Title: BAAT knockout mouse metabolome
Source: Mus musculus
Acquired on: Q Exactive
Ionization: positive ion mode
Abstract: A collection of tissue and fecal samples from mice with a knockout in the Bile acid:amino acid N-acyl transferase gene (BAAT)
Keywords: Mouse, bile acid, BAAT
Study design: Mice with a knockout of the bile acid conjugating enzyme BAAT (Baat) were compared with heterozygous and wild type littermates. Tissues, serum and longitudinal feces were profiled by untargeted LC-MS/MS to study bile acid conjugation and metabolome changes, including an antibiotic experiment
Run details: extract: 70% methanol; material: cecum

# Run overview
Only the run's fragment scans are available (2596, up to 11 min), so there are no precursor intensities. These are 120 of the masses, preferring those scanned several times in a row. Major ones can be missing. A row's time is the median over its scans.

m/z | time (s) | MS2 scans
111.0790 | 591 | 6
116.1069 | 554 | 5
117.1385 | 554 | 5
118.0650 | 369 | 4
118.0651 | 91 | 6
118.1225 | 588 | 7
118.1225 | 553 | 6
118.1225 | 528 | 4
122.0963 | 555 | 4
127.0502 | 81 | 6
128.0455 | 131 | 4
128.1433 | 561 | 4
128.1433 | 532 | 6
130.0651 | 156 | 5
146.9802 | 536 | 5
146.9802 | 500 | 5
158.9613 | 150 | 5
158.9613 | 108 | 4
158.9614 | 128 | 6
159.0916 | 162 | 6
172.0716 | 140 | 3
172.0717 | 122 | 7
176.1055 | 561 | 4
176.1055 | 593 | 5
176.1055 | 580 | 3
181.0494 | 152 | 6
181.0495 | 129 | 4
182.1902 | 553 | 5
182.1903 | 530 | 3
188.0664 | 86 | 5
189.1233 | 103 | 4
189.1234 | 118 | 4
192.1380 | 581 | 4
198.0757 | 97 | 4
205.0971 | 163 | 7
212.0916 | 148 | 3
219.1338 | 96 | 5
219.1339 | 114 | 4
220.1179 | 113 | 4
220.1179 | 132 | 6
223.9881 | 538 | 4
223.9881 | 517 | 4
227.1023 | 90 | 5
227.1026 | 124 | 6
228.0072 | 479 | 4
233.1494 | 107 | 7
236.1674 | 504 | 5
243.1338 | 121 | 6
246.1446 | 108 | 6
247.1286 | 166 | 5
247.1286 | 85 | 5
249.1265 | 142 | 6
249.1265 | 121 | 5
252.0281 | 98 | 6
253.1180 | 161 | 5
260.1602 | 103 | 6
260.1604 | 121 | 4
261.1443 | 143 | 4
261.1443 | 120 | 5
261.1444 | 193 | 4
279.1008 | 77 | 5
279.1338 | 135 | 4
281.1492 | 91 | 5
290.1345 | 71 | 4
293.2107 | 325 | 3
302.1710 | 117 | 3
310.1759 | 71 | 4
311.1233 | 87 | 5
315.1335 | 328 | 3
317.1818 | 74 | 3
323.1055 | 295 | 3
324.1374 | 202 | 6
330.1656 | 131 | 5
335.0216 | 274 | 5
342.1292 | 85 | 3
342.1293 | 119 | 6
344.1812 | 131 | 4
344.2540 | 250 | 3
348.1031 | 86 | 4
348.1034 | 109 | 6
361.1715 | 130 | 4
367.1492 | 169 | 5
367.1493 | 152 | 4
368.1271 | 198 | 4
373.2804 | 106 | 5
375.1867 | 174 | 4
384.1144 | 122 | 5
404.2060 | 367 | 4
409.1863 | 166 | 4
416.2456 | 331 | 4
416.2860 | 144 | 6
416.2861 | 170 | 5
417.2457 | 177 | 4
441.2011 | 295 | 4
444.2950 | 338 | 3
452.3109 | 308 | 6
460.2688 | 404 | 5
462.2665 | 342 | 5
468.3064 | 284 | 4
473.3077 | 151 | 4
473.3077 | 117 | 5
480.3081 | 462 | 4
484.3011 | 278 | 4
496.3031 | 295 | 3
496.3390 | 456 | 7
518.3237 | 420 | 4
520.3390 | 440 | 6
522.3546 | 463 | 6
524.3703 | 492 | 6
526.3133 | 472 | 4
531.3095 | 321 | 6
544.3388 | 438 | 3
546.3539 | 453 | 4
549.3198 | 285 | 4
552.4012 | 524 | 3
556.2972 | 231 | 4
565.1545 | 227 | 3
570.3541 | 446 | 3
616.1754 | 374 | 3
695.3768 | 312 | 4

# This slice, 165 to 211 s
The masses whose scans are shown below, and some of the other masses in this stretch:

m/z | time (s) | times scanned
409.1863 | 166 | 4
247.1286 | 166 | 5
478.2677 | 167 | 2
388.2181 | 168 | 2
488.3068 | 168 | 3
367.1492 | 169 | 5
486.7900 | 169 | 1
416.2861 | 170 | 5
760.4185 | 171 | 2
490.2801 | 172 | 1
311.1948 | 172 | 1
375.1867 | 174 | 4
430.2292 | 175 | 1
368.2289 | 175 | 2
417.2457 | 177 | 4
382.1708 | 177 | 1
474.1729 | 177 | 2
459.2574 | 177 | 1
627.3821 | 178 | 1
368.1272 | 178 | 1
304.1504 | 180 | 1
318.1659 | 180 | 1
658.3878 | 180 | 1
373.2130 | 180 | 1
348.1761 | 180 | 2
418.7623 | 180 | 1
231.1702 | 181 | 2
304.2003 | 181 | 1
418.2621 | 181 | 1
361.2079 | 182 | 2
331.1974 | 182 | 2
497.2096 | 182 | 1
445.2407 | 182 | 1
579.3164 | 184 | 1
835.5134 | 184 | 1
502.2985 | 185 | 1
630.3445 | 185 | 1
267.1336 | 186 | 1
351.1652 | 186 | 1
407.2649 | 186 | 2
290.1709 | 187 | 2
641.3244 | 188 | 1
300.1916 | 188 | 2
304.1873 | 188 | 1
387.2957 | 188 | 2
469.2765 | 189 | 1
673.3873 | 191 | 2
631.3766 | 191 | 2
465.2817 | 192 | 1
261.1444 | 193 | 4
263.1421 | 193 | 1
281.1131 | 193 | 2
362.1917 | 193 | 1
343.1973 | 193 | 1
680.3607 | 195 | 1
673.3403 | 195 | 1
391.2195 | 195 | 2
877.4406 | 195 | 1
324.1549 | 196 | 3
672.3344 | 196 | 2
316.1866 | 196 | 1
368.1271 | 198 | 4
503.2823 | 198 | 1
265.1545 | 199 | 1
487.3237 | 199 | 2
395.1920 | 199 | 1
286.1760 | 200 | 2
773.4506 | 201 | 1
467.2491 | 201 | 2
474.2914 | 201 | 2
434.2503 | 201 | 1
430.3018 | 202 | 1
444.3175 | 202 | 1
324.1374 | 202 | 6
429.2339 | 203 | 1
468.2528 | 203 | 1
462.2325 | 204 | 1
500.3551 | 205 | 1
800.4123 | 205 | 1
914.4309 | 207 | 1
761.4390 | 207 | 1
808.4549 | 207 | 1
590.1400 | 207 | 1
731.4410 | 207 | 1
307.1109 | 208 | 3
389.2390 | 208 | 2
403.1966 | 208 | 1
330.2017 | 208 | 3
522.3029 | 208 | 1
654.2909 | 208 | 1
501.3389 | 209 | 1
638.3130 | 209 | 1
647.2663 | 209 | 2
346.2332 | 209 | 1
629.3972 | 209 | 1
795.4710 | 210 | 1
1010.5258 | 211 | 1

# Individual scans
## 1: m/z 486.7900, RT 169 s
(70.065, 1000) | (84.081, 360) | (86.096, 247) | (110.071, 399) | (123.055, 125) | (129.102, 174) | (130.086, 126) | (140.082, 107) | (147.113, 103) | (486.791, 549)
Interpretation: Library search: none. No confident formula. Low-mass fragments fit 129.102 C6H13N2O+, 110.071 C5H8N3+, 86.096 C5H12N+, 84.081 C5H10N+, 70.065 C4H8N+. Possible markers: 110.071 (histidine immonium), 86.096 (leucine or isoleucine immonium), 84.081 (lysine or pipecolate immonium).

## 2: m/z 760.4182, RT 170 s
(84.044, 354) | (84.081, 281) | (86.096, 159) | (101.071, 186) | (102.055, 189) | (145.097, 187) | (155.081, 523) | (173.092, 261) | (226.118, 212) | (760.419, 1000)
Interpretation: Ion C32H58N9O12+, likely [M+H]+ of C32H57N9O12; structure open. Likely class: Carboxylic acids and derivatives.

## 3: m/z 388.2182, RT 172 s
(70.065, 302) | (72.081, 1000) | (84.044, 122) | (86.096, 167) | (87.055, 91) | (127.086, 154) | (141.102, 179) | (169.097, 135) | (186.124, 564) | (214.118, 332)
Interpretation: Tentatively Gln-Gln-Leu, CC(C)CC(NC(=O)C(CCC(N)=O)NC(=O)C(N)CCC(N)=O)C(=O)O or a related isomer (C16H29N5O6, [M+H]+). This scan alone may not settle the call.
Ranked candidates for C16H29N5O6 [M+H]+:
  Gln-Gln-Leu, CC(C)CC(NC(=O)C(CCC(N)=O)NC(=O)C(N)CCC(N)=O)C(=O)O (0.39)
  Gln-Gln-Ile, CCC(C)C(NC(=O)C(CCC(N)=O)NC(=O)C(N)CCC(N)=O)C(=O)O (0.09)
  none of these (0.52)

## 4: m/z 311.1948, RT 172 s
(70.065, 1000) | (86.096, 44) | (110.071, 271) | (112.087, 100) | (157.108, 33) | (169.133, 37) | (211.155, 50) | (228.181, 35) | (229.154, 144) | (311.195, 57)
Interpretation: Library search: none. No confident formula. Low-mass fragments fit 112.087 C5H10N3+, 110.071 C5H8N3+, 70.065 C4H8N+. Possible markers: 110.071 (histidine immonium), 70.065 (proline immonium).

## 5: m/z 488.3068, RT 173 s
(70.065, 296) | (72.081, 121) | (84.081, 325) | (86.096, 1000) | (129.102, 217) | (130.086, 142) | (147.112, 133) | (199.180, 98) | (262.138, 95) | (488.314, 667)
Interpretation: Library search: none. Formula candidates: C22H42N5O7+ 0.27. Low-mass fragments fit 130.086 C6H12NO2+, 129.102 C6H13N2O+, 86.096 C5H12N+, 84.081 C5H10N+, 70.065 C4H8N+. Possible markers: 86.096 (leucine or isoleucine immonium), 84.081 (lysine or pipecolate immonium), 70.065 (proline immonium).

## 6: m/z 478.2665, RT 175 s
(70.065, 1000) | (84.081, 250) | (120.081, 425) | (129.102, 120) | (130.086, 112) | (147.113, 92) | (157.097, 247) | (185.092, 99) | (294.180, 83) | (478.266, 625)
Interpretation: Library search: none. Formula candidates: C23H36N5O6+ 0.10. Low-mass fragments fit 157.097 C7H13N2O2+, 129.102 C6H13N2O+, 120.081 C8H10N+, 84.081 C5H10N+, 70.065 C4H8N+. Possible markers: 120.081 (phenylalanine immonium), 84.081 (lysine or pipecolate immonium), 70.065 (proline immonium).

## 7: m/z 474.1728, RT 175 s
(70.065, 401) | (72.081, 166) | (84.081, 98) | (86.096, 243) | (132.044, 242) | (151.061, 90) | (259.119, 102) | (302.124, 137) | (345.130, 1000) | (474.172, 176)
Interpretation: [M+H]+ of C20H23N7O7; best candidate, uncertain: Folinic acid, Nc1nc(=O)c2c([nH]1)NCC(CNc1ccc(C(=O)NC(CCC(=O)O)C(=O)O)cc1)N2C=O.
Ranked candidates for C20H23N7O7 [M+H]+:
  Folinic acid, Nc1nc(=O)c2c([nH]1)NCC(CNc1ccc(C(=O)NC(CCC(=O)O)C(=O)O)cc1)N2C=O (0.68)
  none of these (0.32)

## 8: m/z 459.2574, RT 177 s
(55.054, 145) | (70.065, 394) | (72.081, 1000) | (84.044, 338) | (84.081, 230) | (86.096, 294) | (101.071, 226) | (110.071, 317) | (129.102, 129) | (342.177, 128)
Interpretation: Ion C19H35N6O7+, likely [M+H]+ of C19H34N6O7; structure open.
Ranked candidates for C19H34N6O7 [M+H]+:
  CC(C)C(N)C(=O)NCC(=O)NCC(=O)NC(CCC(N)=O)C(=O)NC(C(=O)O)C(C)C (in silico) (0.20)
  none of these (0.80)

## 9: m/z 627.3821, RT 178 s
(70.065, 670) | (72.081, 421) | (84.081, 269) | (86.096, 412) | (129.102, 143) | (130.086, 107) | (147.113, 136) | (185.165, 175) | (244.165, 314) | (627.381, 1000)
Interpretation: Ion C28H51N8O8+, likely [M+H]+ of C28H50N8O8; structure open.

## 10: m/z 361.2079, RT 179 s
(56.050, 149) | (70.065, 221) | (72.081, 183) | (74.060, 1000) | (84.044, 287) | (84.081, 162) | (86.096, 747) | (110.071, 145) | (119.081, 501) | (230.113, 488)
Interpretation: Ion C15H29N4O6+, likely [M+H]+ of C15H28N4O6; structure open.
Ranked candidates for C15H28N4O6 [M+H]+:
  Thr-Gln-Leu, CC(C)CC(NC(=O)C(CCC(N)=O)NC(=O)C(N)C(C)O)C(=O)O (0.17)
  Thr-Gln-Ile, CCC(C)C(NC(=O)C(CCC(N)=O)NC(=O)C(N)C(C)O)C(=O)O (0.09)
  none of these (0.74)

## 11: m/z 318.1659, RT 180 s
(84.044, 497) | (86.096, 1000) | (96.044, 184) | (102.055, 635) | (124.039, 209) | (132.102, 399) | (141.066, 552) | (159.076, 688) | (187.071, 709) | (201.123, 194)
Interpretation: Tentatively Gly-Glu-Leu, CC(C)CC(NC(=O)C(CCC(=O)O)NC(=O)CN)C(=O)O or a related isomer (C13H23N3O6, [M+H]+). Likely class: Carboxylic acids and derivatives.
Ranked candidates for C13H23N3O6 [M+H]+:
  Gly-Glu-Leu, CC(C)CC(NC(=O)C(CCC(=O)O)NC(=O)CN)C(=O)O (0.33)
  Gly-Glu-Ile, CCC(C)C(NC(=O)C(CCC(=O)O)NC(=O)CN)C(=O)O (0.09)
  none of these (0.58)

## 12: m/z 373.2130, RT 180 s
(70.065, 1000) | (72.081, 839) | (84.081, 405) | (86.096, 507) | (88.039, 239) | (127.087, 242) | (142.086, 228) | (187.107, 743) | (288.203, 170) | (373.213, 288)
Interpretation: The ion at 187.107 would be the monomer if this is a proton-bound dimer. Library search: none. Formula candidates: C21H29N2O4+ 0.09. Low-mass fragments fit 127.087 C6H11N2O+, 86.096 C5H12N+, 84.081 C5H10N+, 72.081 C4H10N+, 70.065 C4H8N+. Possible markers: 86.096 (leucine or isoleucine immonium), 84.081 (lysine or pipecolate immonium), 70.065 (proline immonium).

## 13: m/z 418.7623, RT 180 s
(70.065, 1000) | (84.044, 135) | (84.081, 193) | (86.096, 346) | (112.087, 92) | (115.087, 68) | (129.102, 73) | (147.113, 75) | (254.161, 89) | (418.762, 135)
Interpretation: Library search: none. No confident formula. Low-mass fragments fit 112.087 C5H10N3+, 86.096 C5H12N+, 84.081 C5H10N+, 84.044 C4H6NO+, 70.065 C4H8N+. Possible markers: 86.096 (leucine or isoleucine immonium), 84.081 (lysine or pipecolate immonium), 70.065 (proline immonium).

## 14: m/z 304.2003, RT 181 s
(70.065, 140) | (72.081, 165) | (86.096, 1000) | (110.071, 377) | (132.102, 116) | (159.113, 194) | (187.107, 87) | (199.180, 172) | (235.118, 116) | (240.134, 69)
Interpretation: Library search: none. No confident formula. Low-mass fragments fit 159.113 C7H15N2O2+, 110.071 C5H8N3+, 86.096 C5H12N+, 72.081 C4H10N+, 70.065 C4H8N+. Possible markers: 110.071 (histidine immonium), 86.096 (leucine or isoleucine immonium).

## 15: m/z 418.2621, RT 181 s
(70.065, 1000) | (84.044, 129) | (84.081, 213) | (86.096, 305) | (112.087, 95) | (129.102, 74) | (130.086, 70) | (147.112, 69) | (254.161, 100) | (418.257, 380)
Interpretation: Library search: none. No confident formula. Low-mass fragments fit 112.087 C5H10N3+, 86.096 C5H12N+, 84.081 C5H10N+, 84.044 C4H6NO+, 70.065 C4H8N+. Possible markers: 86.096 (leucine or isoleucine immonium), 84.081 (lysine or pipecolate immonium), 70.065 (proline immonium).

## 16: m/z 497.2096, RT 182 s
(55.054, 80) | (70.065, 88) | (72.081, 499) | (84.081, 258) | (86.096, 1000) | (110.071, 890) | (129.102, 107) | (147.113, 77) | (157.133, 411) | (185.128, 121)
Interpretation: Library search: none. No confident formula. Low-mass fragments fit 157.133 C8H17N2O+, 110.071 C5H8N3+, 86.096 C5H12N+, 84.081 C5H10N+, 72.081 C4H10N+. Possible markers: 110.071 (histidine immonium), 86.096 (leucine or isoleucine immonium), 84.081 (lysine or pipecolate immonium).

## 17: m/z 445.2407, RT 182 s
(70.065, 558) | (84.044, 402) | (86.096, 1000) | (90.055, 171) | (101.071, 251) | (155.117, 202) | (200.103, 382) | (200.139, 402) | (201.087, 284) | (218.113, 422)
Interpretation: Ion C18H33N6O7+, likely [M+H]+ of C18H32N6O7; structure open. Likely class: Polypeptides. This scan alone may not settle the call.

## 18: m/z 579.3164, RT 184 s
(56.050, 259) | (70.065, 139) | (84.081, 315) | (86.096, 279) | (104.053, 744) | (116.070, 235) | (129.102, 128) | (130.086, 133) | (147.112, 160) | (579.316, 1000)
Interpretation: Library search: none. No confident formula. Low-mass fragments fit 147.112 C6H15N2O2+, 116.070 C5H10NO2+, 86.096 C5H12N+, 84.081 C5H10N+, 56.050 C3H6N+. Possible markers: 86.096 (leucine or isoleucine immonium), 84.081 (lysine or pipecolate immonium).

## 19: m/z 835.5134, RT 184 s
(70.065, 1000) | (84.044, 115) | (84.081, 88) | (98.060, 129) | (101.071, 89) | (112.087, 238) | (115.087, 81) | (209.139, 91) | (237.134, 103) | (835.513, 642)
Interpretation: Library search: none. No confident formula. Low-mass fragments fit 112.087 C5H10N3+, 101.071 C4H9N2O+, 98.060 C5H8NO+, 84.044 C4H6NO+, 70.065 C4H8N+. Possible markers: 70.065 (proline immonium).

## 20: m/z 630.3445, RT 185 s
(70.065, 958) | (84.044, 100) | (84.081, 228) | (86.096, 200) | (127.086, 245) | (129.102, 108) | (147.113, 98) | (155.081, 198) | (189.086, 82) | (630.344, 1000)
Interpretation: Ion C27H48N7O10+, likely [M+H]+ of C27H47N7O10; structure open. Likely class: Polypeptides.

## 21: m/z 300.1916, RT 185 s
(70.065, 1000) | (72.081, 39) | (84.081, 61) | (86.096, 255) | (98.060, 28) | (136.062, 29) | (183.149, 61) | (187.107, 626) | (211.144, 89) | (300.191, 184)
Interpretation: Ion C14H26N3O4+, likely [M+H]+ of C14H25N3O4; structure open.
Ranked candidates for C14H25N3O4 [M+H]+:
  Ile-Pro-Ala, CCC(C)C(N)C(=O)N1CCCC1C(=O)NC(C)C(=O)O (0.16)
  Leu-Pro-Ala, CC(C)CC(N)C(=O)N1CCCC1C(=O)NC(C)C(=O)O (0.11)
  none of these (0.73)

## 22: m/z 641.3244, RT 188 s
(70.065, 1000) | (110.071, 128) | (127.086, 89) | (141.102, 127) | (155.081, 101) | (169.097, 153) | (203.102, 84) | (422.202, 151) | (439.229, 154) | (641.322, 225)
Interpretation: Ion formula probably C27H45N8O10+. Another ion of the same compound would help confirm this.

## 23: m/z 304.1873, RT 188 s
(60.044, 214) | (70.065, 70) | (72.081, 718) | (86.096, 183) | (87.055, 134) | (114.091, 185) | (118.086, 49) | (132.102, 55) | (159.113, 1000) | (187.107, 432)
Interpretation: Tentatively Ser-Val-Val, CC(C)C(NC(=O)C(NC(=O)C(N)CO)C(C)C)C(=O)O or a related isomer (C13H25N3O5, [M+H]+).

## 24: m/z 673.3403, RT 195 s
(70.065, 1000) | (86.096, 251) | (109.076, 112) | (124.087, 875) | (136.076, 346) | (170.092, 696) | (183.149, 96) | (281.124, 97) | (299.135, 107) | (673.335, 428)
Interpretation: Ion formula probably C32H46N7O9+. What was isolated is the M+1 isotope of that ion.

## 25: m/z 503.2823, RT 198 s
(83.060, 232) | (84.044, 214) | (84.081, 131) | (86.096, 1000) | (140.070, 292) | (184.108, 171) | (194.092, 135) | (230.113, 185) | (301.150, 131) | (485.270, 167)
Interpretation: Ion C21H39N6O8+, likely [M+H]+ of C21H38N6O8; structure open.
Ranked candidates for C21H38N6O8 [M+H]+:
  CC(C)CC(NC(=O)C(C)NC(=O)C(NC(=O)C(N)CCC(N)=O)C(C)O)C(=O)NC(C)C(=O)O (in silico) (0.12)
  none of these (0.88)

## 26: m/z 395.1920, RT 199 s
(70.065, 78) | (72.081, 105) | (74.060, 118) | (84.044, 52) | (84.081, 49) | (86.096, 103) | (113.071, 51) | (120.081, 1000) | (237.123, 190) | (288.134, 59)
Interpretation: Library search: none. Formula candidates: C18H27N4O6+ 0.73. If right, neutral C18H26N4O6, [M+H]+. Low-mass fragments fit 120.081 C8H10N+, 86.096 C5H12N+, 74.060 C3H8NO+, 72.081 C4H10N+, 70.065 C4H8N+. Possible markers: 120.081 (phenylalanine immonium).

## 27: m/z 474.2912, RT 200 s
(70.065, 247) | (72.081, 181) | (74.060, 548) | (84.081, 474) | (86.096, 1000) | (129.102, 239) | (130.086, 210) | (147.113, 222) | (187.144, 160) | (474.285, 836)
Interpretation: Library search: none. Formula candidates: C21H40N5O7+ 0.60. If right, neutral C21H39N5O7, [M+H]+. Low-mass fragments fit 129.102 C6H13N2O+, 86.096 C5H12N+, 84.081 C5H10N+, 74.060 C3H8NO+, 70.065 C4H8N+. Possible markers: 86.096 (leucine or isoleucine immonium), 84.081 (lysine or pipecolate immonium), 70.065 (proline immonium).

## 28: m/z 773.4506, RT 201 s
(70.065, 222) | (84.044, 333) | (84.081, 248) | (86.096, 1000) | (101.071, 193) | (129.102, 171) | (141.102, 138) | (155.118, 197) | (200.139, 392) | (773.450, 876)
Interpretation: Ion formula probably C33H61N10O11+.

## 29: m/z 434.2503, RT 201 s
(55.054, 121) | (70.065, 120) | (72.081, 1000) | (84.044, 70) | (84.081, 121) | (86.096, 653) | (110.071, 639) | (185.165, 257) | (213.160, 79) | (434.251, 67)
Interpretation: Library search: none. No confident formula. Low-mass fragments fit 110.071 C5H8N3+, 86.096 C5H12N+, 84.081 C5H10N+, 72.081 C4H10N+, 55.054 C4H7+. Possible markers: 110.071 (histidine immonium), 86.096 (leucine or isoleucine immonium).

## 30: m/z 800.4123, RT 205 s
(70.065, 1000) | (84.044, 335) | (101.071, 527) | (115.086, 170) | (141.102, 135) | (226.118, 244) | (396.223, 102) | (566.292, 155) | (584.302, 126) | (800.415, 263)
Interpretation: Ion formula probably C34H58N9O13+.

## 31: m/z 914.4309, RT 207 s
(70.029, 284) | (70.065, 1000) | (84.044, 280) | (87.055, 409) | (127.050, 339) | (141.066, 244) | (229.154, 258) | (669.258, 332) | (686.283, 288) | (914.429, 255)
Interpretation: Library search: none. No confident formula. Low-mass fragments fit 127.050 C5H7N2O2+, 87.055 C3H7N2O+, 84.044 C4H6NO+, 70.065 C4H8N+, 70.029 C3H4NO+. Possible markers: 84.044 (glutamate or glutamine fragment), 70.065 (proline immonium).

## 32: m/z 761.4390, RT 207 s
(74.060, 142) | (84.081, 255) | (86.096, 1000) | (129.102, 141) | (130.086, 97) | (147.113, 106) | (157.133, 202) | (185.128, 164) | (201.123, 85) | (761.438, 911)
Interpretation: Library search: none. No confident formula. Low-mass fragments fit 157.133 C8H17N2O+, 129.102 C6H13N2O+, 86.096 C5H12N+, 84.081 C5H10N+, 74.060 C3H8NO+. Possible markers: 86.096 (leucine or isoleucine immonium), 84.081 (lysine or pipecolate immonium).

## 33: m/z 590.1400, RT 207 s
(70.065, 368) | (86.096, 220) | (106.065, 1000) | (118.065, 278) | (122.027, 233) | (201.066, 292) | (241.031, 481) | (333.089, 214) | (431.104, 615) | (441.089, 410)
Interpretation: Ion C22H32N5O8S3+, likely [M+H]+ of C22H31N5O8S3; structure open.
Ranked candidates for C22H31N5O8S3 [M+H]+:
  CC1(C)SC(C(NC(=O)C(N)c2ccccc2)C(=O)NC(CSSCC(N)C(=O)O)C(=O)O)NC1C(=O)O (in silico) (0.23)
  none of these (0.77)

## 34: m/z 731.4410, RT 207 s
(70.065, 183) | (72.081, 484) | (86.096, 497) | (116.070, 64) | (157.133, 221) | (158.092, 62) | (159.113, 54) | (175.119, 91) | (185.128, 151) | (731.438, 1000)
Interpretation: Ion formula probably C31H59N10O10+.

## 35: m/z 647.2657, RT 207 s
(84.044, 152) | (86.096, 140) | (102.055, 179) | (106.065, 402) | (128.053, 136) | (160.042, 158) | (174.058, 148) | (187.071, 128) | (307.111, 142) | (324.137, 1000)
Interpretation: Ion formula probably C30H43N6O6S2+. Likely class: Carboxylic acids and derivatives.

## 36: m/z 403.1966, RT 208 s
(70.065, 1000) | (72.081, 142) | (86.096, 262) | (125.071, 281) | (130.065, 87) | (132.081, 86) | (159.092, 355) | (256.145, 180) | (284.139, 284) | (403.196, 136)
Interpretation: [M+H]+ of C20H26N4O5; probably CC(O)C(NC(=O)C(Cc1c[nH]c2ccccc12)NC(=O)C1CCCN1)C(=O)O or a near isomer. Likely class: Carboxylic acids and derivatives.

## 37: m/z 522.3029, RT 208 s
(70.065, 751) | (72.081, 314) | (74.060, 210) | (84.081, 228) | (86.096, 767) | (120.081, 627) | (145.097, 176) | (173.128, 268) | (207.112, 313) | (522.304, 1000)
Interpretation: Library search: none. No confident formula. Low-mass fragments fit 173.128 C8H17N2O2+, 120.081 C8H10N+, 86.096 C5H12N+, 72.081 C4H10N+, 70.065 C4H8N+. Possible markers: 120.081 (phenylalanine immonium), 86.096 (leucine or isoleucine immonium), 70.065 (proline immonium).

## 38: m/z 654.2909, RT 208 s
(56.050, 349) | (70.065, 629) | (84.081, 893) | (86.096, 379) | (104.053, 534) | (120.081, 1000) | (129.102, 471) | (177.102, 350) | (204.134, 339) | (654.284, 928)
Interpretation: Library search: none. No confident formula. Low-mass fragments fit 129.102 C6H13N2O+, 120.081 C8H10N+, 86.096 C5H12N+, 84.081 C5H10N+, 70.065 C4H8N+. Possible markers: 120.081 (phenylalanine immonium), 86.096 (leucine or isoleucine immonium), 84.081 (lysine or pipecolate immonium).

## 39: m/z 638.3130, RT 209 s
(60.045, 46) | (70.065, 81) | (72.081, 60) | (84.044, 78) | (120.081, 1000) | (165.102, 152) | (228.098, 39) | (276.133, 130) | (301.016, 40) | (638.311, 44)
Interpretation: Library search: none. Formula candidates: C27H48N3O14+ 0.13. Low-mass fragments fit 165.102 C9H13N2O+, 120.081 C8H10N+, 84.044 C4H6NO+, 72.081 C4H10N+, 70.065 C4H8N+. Possible markers: 120.081 (phenylalanine immonium).

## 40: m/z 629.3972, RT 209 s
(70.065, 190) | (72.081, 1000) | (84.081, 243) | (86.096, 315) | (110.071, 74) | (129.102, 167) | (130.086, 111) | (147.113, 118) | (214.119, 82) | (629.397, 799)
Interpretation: Ion formula probably C28H53N8O8+.

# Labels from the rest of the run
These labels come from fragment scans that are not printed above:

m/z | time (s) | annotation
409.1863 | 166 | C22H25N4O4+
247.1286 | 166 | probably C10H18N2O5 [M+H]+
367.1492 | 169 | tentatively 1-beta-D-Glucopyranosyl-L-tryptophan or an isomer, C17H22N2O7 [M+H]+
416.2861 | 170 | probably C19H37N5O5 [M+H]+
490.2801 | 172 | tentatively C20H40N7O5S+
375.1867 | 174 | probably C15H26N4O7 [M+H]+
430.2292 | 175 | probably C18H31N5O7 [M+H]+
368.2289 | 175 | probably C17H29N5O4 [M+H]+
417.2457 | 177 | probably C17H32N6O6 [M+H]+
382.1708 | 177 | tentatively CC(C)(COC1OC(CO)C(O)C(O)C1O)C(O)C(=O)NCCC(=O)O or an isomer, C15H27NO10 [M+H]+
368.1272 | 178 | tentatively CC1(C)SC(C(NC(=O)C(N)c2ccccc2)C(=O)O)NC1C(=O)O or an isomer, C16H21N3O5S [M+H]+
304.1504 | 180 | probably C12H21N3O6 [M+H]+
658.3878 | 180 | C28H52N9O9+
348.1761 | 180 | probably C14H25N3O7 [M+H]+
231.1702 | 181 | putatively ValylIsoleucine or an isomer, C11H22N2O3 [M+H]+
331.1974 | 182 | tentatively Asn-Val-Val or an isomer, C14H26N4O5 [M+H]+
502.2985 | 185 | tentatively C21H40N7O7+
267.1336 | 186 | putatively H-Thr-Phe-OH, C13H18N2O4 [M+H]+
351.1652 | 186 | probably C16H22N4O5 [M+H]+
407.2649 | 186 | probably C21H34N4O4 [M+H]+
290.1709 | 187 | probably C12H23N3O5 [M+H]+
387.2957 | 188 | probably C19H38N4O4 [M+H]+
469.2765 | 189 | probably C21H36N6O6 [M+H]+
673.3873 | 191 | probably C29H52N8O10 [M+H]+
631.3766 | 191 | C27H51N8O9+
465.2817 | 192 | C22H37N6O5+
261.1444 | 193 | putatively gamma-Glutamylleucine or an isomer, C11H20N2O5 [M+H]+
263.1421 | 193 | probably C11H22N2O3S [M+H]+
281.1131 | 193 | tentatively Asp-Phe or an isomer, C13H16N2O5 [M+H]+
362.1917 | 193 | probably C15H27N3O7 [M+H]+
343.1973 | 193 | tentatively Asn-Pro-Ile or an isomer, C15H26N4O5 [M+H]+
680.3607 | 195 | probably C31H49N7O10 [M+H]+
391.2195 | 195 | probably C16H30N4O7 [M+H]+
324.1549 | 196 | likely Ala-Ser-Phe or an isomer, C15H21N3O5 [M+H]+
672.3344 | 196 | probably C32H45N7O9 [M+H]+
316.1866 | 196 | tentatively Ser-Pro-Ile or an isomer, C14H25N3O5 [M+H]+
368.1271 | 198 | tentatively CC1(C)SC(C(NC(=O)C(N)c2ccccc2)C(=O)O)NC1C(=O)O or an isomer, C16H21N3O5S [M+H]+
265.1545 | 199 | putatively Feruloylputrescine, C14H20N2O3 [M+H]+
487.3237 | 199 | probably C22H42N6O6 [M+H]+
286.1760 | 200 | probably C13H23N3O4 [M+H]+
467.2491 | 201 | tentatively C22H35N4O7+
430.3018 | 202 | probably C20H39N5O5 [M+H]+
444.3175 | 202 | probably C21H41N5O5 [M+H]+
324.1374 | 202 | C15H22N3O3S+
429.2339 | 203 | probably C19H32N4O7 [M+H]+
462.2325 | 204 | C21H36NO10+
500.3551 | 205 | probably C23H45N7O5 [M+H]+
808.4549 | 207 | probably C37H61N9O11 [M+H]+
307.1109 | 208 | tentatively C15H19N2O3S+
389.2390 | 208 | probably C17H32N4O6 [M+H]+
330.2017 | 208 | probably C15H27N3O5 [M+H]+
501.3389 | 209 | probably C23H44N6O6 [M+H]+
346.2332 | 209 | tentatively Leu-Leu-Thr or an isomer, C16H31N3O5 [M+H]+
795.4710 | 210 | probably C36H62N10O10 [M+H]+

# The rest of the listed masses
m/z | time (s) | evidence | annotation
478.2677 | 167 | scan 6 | unassigned
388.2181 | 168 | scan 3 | tentatively Gln-Gln-Leu or an isomer, C16H29N5O6 [M+H]+
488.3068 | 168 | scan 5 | unassigned
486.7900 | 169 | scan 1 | unassigned
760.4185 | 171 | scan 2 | probably C32H57N9O12 [M+H]+
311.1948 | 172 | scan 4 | unassigned
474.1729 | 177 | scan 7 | tentatively Folinic acid, C20H23N7O7 [M+H]+
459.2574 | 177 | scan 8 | probably C19H34N6O7 [M+H]+
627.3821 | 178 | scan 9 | probably C28H50N8O8 [M+H]+
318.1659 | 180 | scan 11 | tentatively Gly-Glu-Leu or an isomer, C13H23N3O6 [M+H]+
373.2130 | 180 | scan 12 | unassigned
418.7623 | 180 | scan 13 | unassigned
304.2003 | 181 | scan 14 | unassigned
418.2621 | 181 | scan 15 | unassigned
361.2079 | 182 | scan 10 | probably C15H28N4O6 [M+H]+
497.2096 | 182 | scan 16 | unassigned
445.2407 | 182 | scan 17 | probably C18H32N6O7 [M+H]+
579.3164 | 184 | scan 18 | unassigned
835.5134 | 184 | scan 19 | unassigned
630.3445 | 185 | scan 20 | probably C27H47N7O10 [M+H]+
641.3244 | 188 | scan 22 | tentatively C27H45N8O10+
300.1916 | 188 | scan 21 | probably C14H25N3O4 [M+H]+
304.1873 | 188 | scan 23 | tentatively Ser-Val-Val or an isomer, C13H25N3O5 [M+H]+
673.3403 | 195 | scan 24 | perhaps an isotope peak of C32H46N7O9+
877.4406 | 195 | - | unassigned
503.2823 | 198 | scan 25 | probably C21H38N6O8 [M+H]+
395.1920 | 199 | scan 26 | unassigned
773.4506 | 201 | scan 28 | tentatively C33H61N10O11+
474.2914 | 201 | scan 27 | unassigned
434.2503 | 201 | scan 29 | unassigned
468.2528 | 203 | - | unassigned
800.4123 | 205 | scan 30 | tentatively C34H58N9O13+
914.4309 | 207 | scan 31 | unassigned
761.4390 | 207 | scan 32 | unassigned
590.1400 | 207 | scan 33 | probably C22H31N5O8S3 [M+H]+
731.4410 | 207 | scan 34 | tentatively C31H59N10O10+
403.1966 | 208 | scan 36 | likely CC(O)C(NC(=O)C(Cc1c[nH]c2ccccc12)NC(=O)C1CCCN1)C(=O)O or an isomer, C20H26N4O5 [M+H]+
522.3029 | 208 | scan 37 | unassigned
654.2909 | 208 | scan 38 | unassigned
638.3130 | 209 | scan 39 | unassigned
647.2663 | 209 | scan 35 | tentatively C30H43N6O6S2+
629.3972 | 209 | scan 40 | tentatively C28H53N8O8+
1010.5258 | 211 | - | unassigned